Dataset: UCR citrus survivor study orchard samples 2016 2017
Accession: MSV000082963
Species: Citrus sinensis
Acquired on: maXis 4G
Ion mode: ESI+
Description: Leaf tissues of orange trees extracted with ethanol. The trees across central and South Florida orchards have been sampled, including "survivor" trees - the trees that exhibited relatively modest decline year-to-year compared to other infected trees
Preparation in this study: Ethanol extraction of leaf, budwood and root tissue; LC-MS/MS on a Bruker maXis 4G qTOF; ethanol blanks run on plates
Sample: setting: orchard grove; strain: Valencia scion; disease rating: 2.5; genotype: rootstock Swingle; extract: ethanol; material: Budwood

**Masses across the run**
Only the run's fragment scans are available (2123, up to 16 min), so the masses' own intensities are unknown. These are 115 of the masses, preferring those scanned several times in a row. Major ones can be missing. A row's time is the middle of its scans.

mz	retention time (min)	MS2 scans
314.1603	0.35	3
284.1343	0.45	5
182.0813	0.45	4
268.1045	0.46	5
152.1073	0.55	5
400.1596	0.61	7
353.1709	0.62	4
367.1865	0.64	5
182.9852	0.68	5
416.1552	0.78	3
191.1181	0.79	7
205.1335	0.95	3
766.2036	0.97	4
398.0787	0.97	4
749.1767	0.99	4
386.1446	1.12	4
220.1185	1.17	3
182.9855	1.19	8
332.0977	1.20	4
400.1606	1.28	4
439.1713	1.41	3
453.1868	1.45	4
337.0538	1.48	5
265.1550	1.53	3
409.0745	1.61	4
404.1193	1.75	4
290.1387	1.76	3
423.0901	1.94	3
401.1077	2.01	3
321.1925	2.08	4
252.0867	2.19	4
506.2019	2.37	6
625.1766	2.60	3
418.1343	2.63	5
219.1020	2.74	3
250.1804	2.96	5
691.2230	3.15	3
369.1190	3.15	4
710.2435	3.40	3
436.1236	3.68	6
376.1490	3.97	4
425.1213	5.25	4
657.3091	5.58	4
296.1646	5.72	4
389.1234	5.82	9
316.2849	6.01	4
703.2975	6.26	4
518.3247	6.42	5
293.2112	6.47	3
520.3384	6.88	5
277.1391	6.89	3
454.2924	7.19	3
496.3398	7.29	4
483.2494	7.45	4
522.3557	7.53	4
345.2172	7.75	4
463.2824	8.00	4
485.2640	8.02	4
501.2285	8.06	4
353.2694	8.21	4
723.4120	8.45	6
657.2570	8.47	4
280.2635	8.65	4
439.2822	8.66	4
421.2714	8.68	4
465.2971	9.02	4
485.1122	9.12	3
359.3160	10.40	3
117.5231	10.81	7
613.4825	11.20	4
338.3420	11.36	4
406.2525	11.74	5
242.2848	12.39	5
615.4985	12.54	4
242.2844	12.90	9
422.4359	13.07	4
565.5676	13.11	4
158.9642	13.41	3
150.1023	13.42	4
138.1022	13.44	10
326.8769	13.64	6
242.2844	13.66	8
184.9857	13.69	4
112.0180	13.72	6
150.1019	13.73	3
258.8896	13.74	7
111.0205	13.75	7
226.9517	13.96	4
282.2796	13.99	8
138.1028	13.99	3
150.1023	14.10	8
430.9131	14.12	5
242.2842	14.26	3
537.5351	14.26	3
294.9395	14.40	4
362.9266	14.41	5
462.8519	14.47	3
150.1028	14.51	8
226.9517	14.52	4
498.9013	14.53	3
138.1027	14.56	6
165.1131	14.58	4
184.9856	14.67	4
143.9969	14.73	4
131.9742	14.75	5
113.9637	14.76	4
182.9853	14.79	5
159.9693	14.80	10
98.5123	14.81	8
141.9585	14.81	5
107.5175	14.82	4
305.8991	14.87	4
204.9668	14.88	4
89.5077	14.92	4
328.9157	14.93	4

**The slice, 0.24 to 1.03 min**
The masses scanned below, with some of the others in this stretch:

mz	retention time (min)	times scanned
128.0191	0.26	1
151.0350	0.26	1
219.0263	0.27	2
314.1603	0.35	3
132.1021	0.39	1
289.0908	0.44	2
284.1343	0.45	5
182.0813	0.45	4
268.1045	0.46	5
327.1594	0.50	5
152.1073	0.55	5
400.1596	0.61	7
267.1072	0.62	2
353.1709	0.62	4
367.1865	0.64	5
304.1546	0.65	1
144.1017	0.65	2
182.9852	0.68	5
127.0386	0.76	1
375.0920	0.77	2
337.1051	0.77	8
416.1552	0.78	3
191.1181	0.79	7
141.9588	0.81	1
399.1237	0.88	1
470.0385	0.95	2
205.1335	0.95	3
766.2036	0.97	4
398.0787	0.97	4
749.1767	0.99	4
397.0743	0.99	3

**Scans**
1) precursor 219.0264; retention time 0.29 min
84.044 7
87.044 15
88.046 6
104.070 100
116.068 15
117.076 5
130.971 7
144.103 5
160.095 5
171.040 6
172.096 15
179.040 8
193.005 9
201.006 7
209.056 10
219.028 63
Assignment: Unknown.

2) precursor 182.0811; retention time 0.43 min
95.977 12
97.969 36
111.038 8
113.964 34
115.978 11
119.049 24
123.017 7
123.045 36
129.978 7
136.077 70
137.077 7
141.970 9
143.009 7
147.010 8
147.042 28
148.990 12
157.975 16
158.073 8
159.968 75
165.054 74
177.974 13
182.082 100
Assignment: The ion is C9H12NO3+.

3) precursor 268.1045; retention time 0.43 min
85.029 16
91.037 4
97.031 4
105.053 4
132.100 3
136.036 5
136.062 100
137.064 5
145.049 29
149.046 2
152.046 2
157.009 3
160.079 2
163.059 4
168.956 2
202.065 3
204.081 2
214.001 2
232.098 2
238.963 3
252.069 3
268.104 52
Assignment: Tentatively Adenosine, Nc1ncnc2c1ncn2C1OC(CO)C(O)C1O or a related isomer (C10H13N5O4, [M+H]+). Confidence 0.54.
Fragment ions: 85.029: C4H5O2+; 136.062: C5H6N5+; 145.049: C6H9O4+; 268.104: C10H14N5O4+ precursor
Chance of each structure for C10H13N5O4 [M+H]+: Adenosine, Nc1ncnc2c1ncn2C1OC(CO)C(O)C1O: 0.50; something else: 0.50

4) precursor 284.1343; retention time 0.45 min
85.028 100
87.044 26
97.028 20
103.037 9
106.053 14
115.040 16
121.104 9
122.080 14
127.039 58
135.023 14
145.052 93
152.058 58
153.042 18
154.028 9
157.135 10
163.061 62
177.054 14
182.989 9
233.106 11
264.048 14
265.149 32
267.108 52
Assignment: Tentative composition C10H22NO8+. This scan alone may not settle the call. Confidence 0.82.
Fragment ions: 85.028: C4H5O2+; 87.044: C4H7O2+; 97.028: C5H5O2+; 115.040: C5H7O3+; 127.039: C6H7O3+; 163.061: C6H11O5+; 267.108: C10H19O8+ (NH3 lost)

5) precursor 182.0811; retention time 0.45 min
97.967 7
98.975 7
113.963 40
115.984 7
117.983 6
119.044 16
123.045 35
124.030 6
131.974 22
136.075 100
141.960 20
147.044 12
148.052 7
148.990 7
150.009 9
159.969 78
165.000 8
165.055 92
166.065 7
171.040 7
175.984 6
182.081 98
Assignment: [M+H]+ of C9H11NO3, probably Tyrosine, NC(Cc1ccc(O)cc1)C(=O)O. Confidence 0.79. Likely class: Carboxylic acids and derivatives.
Fragment ions: 123.045: C7H7O2+ (C2H5NO lost); 136.075: C8H10NO+ tyrosine immonium; 147.044: C9H7O2+ (H2O + NH3 lost); 165.055: C9H9O3+ (NH3 lost); 182.081: C9H12NO3+ precursor
Chance of each structure for C9H11NO3 [M+H]+: Tyrosine, NC(Cc1ccc(O)cc1)C(=O)O: 0.79; something else: 0.21

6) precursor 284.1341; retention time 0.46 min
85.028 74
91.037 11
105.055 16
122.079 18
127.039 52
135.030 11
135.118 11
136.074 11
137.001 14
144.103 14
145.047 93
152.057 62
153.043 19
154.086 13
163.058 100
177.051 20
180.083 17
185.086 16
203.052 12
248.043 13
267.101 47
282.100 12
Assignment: Tentative composition C10H22NO8+. This scan alone may not settle the call. Much of the strong signal is not assigned to this ion.

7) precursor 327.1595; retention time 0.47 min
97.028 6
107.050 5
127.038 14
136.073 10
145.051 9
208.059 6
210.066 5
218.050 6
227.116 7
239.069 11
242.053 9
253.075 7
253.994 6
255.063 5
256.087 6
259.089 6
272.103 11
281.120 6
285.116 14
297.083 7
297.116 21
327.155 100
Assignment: Mass differences fit C2H6O to 281.120. Small ions: 107.050 C7H7O+.

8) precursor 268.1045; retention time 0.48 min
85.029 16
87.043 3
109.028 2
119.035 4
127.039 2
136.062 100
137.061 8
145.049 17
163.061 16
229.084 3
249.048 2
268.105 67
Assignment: [M+H]+ of C10H13N5O4; best candidate, uncertain: Adenosine, Nc1ncnc2c1ncn2C1OC(CO)C(O)C1O. Confidence 0.50.
Fragment ions: 85.029: C4H5O2+; 136.062: C5H6N5+; 145.049: C6H9O4+; 163.061: C7H7N4O+; 268.105: C10H14N5O4+ precursor
Chance of each structure for C10H13N5O4 [M+H]+: Adenosine, Nc1ncnc2c1ncn2C1OC(CO)C(O)C1O: 0.50; something else: 0.50

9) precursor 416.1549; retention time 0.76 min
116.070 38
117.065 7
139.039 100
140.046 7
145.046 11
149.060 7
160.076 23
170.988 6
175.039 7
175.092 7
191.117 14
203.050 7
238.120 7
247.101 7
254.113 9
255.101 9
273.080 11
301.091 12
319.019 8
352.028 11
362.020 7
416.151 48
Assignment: Ion C18H26NO10+, likely [M+H]+ of C18H25NO10; structure open. Confidence 0.83. Likely class: Carboxylic acids and derivatives. This scan alone may not settle the call.
Fragment ions: 116.070: C5H10NO2+; 139.039: C7H7O3+; 149.060: C9H9O2+; 160.076: C10H10NO+; 175.039: C10H7O3+; 255.101: C16H15O3+; 273.080: C8H17O10+; 301.091: C13H17O8+

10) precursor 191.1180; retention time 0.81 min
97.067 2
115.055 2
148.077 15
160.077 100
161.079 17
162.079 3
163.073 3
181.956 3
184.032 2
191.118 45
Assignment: Ion C11H15N2O+, likely [M+H]+ of C11H14N2O; structure open. Confidence 0.93. Likely class: Indoles and derivatives. This scan alone may not settle the call.
Fragment ions: 148.077: C9H10NO+ (C2H5N lost); 160.077: C10H10NO+ (CH5N lost); 191.118: C11H15N2O+ precursor
Chance of each structure for C11H14N2O [M+H]+: N-Methylserotonin, CNCCc1c[nH]c2ccc(O)cc12: 0.22; Norpsilocin, CNCCc1c[nH]c2cccc(O)c12: 0.06; alline, CN1CCC2(O)c3ccccc3NC12: 0.04; something else: 0.68

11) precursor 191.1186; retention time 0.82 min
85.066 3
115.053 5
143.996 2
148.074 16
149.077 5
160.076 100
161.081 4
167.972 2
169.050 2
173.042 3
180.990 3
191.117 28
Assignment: Ion C11H15N2O+, likely [M+H]+ of C11H14N2O; structure open. Confidence 0.93. Likely class: Indoles and derivatives. This scan alone may not settle the call.
Fragment ions: 160.076: C10H10NO+ (CH5N lost); 191.117: C11H15N2O+ precursor
Chance of each structure for C11H14N2O [M+H]+: N-Methylserotonin, CNCCc1c[nH]c2ccc(O)cc12: 0.22; Norpsilocin, CNCCc1c[nH]c2cccc(O)c12: 0.06; alline, CN1CCC2(O)c3ccccc3NC12: 0.04; something else: 0.68

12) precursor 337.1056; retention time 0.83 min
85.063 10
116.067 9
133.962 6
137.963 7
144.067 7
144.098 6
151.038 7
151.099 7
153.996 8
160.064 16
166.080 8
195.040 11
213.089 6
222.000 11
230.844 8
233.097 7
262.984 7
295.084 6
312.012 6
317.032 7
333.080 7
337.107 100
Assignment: Tentative composition C18H18NaO5+. This scan alone may not settle the call.

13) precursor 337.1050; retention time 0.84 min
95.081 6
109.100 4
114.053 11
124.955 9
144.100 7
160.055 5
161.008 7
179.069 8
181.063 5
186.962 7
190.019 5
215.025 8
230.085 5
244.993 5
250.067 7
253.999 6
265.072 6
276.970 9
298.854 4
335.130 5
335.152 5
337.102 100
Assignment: Tentative composition C18H18NaO5+. This scan alone may not settle the call.

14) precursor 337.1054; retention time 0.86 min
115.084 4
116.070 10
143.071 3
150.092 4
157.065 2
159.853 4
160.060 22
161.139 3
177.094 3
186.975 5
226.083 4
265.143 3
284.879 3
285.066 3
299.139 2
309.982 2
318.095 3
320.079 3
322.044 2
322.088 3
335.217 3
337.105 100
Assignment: Tentative composition C18H18NaO5+. This scan alone may not settle the call.

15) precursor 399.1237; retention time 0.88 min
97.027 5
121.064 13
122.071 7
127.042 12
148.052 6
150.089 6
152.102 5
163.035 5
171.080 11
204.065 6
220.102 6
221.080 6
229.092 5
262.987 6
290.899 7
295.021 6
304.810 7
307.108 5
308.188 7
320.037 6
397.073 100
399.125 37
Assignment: Tentative composition C16H24NaO10+. Another ion of the same compound would help confirm this. Much of the strong signal is not assigned to this ion.

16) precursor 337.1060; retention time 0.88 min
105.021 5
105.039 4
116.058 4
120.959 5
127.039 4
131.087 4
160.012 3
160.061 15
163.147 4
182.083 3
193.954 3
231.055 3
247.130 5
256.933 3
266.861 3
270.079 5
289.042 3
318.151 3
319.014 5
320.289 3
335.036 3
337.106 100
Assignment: Tentative composition C18H18NaO5+. This scan alone may not settle the call.

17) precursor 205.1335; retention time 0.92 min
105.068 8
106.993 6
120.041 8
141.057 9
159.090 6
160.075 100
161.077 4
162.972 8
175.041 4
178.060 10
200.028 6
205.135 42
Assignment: The ion is C12H17N2O+. This scan alone may not settle the call. Confidence 0.98.
Fragment ions: 160.075: C10H10NO+ (C2H7N lost); 205.135: C12H17N2O+ precursor
Chance of each structure for C12H16N2O [M+H]+: Psilocin, CN(C)CCc1c[nH]c2cccc(O)c12: 0.05; 5-Methoxygramine, COc1ccc2[nH]cc(CN(C)C)c2c1: 0.03; Bufotenine, CN(C)CCc1c[nH]c2ccc(O)cc12: 0.03; something else: 0.89

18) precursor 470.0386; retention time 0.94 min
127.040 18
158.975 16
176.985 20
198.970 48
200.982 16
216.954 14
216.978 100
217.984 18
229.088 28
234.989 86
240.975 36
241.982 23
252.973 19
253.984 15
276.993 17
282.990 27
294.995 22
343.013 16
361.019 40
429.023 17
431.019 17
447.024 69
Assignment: Unassigned.

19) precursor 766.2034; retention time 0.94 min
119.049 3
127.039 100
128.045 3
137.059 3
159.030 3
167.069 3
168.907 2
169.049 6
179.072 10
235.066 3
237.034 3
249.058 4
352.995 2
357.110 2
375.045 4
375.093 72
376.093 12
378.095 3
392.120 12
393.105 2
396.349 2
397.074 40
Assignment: Tentative composition C30H40NO22+. Another ion of the same compound would help confirm this. Confidence 0.80.
Fragment ions: 127.039: C6H7O3+; 169.049: C8H9O4+; 375.093: C15H19O11+; 392.120: C15H22NO11+

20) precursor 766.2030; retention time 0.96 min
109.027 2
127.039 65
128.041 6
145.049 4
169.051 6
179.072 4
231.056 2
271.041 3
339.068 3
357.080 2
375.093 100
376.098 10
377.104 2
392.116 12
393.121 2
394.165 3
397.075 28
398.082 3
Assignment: Tentative composition C30H40NO22+. Another ion of the same compound would help confirm this. Confidence 0.77.
Fragment ions: 127.039: C6H7O3+; 145.049: C6H9O4+; 169.051: C8H9O4+; 179.072: C10H11O3+; 375.093: C15H19O11+; 397.075: C17H17O11+

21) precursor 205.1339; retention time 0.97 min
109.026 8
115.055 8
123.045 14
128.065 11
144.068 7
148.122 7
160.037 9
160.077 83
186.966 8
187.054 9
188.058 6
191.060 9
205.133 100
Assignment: Ion C12H17N2O+, likely [M+H]+ of C12H16N2O; structure open. Confidence 0.88. Likely class: Indoles and derivatives. This scan alone may not settle the call.
Fragment ions: 115.055: C9H7+ (C3H10N2O lost); 160.077: C10H10NO+ (C2H7N lost); 205.133: C12H17N2O+ precursor

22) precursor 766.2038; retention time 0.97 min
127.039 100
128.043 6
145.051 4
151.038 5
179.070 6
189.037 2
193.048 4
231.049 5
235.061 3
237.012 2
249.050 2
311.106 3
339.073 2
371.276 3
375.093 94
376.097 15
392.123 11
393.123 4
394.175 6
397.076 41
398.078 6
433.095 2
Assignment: Tentative composition C30H40NO22+. Another ion of the same compound would help confirm this. Confidence 0.75.
Fragment ions: 127.039: C6H7O3+; 145.051: C6H9O4+; 151.038: C8H7O3+; 179.070: C10H11O3+; 193.048: C10H9O4+; 231.049: C9H11O7+; 375.093: C15H19O11+; 392.123: C15H22NO11+; 393.123: C12H25O14+; 397.076: C17H17O11+

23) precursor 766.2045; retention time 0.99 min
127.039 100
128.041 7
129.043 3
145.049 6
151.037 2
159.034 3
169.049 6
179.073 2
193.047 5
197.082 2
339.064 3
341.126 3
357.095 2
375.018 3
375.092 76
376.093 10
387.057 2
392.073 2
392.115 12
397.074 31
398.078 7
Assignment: Tentative composition C30H40NO22+. Another ion of the same compound would help confirm this. Confidence 0.76.
Fragment ions: 127.039: C6H7O3+; 145.049: C6H9O4+; 169.049: C8H9O4+; 375.092: C15H19O11+; 392.115: C22H18NO6+

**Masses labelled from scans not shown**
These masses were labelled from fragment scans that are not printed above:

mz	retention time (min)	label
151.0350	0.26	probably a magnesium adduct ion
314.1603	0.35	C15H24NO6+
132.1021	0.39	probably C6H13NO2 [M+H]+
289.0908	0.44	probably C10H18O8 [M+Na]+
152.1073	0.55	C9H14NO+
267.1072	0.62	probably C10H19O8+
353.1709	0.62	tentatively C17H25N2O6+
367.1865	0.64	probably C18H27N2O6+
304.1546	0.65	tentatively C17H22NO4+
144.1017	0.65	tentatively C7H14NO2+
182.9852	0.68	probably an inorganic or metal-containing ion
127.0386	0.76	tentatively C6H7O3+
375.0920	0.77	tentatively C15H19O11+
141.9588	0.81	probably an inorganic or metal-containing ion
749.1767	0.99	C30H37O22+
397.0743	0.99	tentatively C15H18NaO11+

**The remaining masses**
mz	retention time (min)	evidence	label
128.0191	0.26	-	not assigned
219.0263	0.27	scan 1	not assigned
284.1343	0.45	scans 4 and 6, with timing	probably [M+NH4]+ of the molecule that gives 289.0908 (C10H18O8)
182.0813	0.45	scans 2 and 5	likely Tyrosine, C9H11NO3 [M+H]+
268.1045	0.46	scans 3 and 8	tentatively Adenosine or an isomer, C10H13N5O4 [M+H]+
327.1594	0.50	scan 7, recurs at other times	not assigned (perhaps background, or a peak's tail)
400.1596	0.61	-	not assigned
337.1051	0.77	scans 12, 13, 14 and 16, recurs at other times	tentatively C18H18NaO5+ (perhaps background, or a peak's tail)
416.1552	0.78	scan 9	probably C18H25NO10 [M+H]+
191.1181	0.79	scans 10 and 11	probably C11H14N2O [M+H]+
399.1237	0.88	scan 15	tentatively C16H24NaO10+ (the spectrum may be mixed)
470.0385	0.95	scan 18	not assigned
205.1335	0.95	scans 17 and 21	probably C12H16N2O [M+H]+
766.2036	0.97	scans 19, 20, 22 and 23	tentatively C30H40NO22+
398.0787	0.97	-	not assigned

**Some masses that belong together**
- At 0.44 min, 2 masses probably come from one molecule, C10H18O8: 289.0908 [M+Na]+ and 284.1343 [M+NH4]+.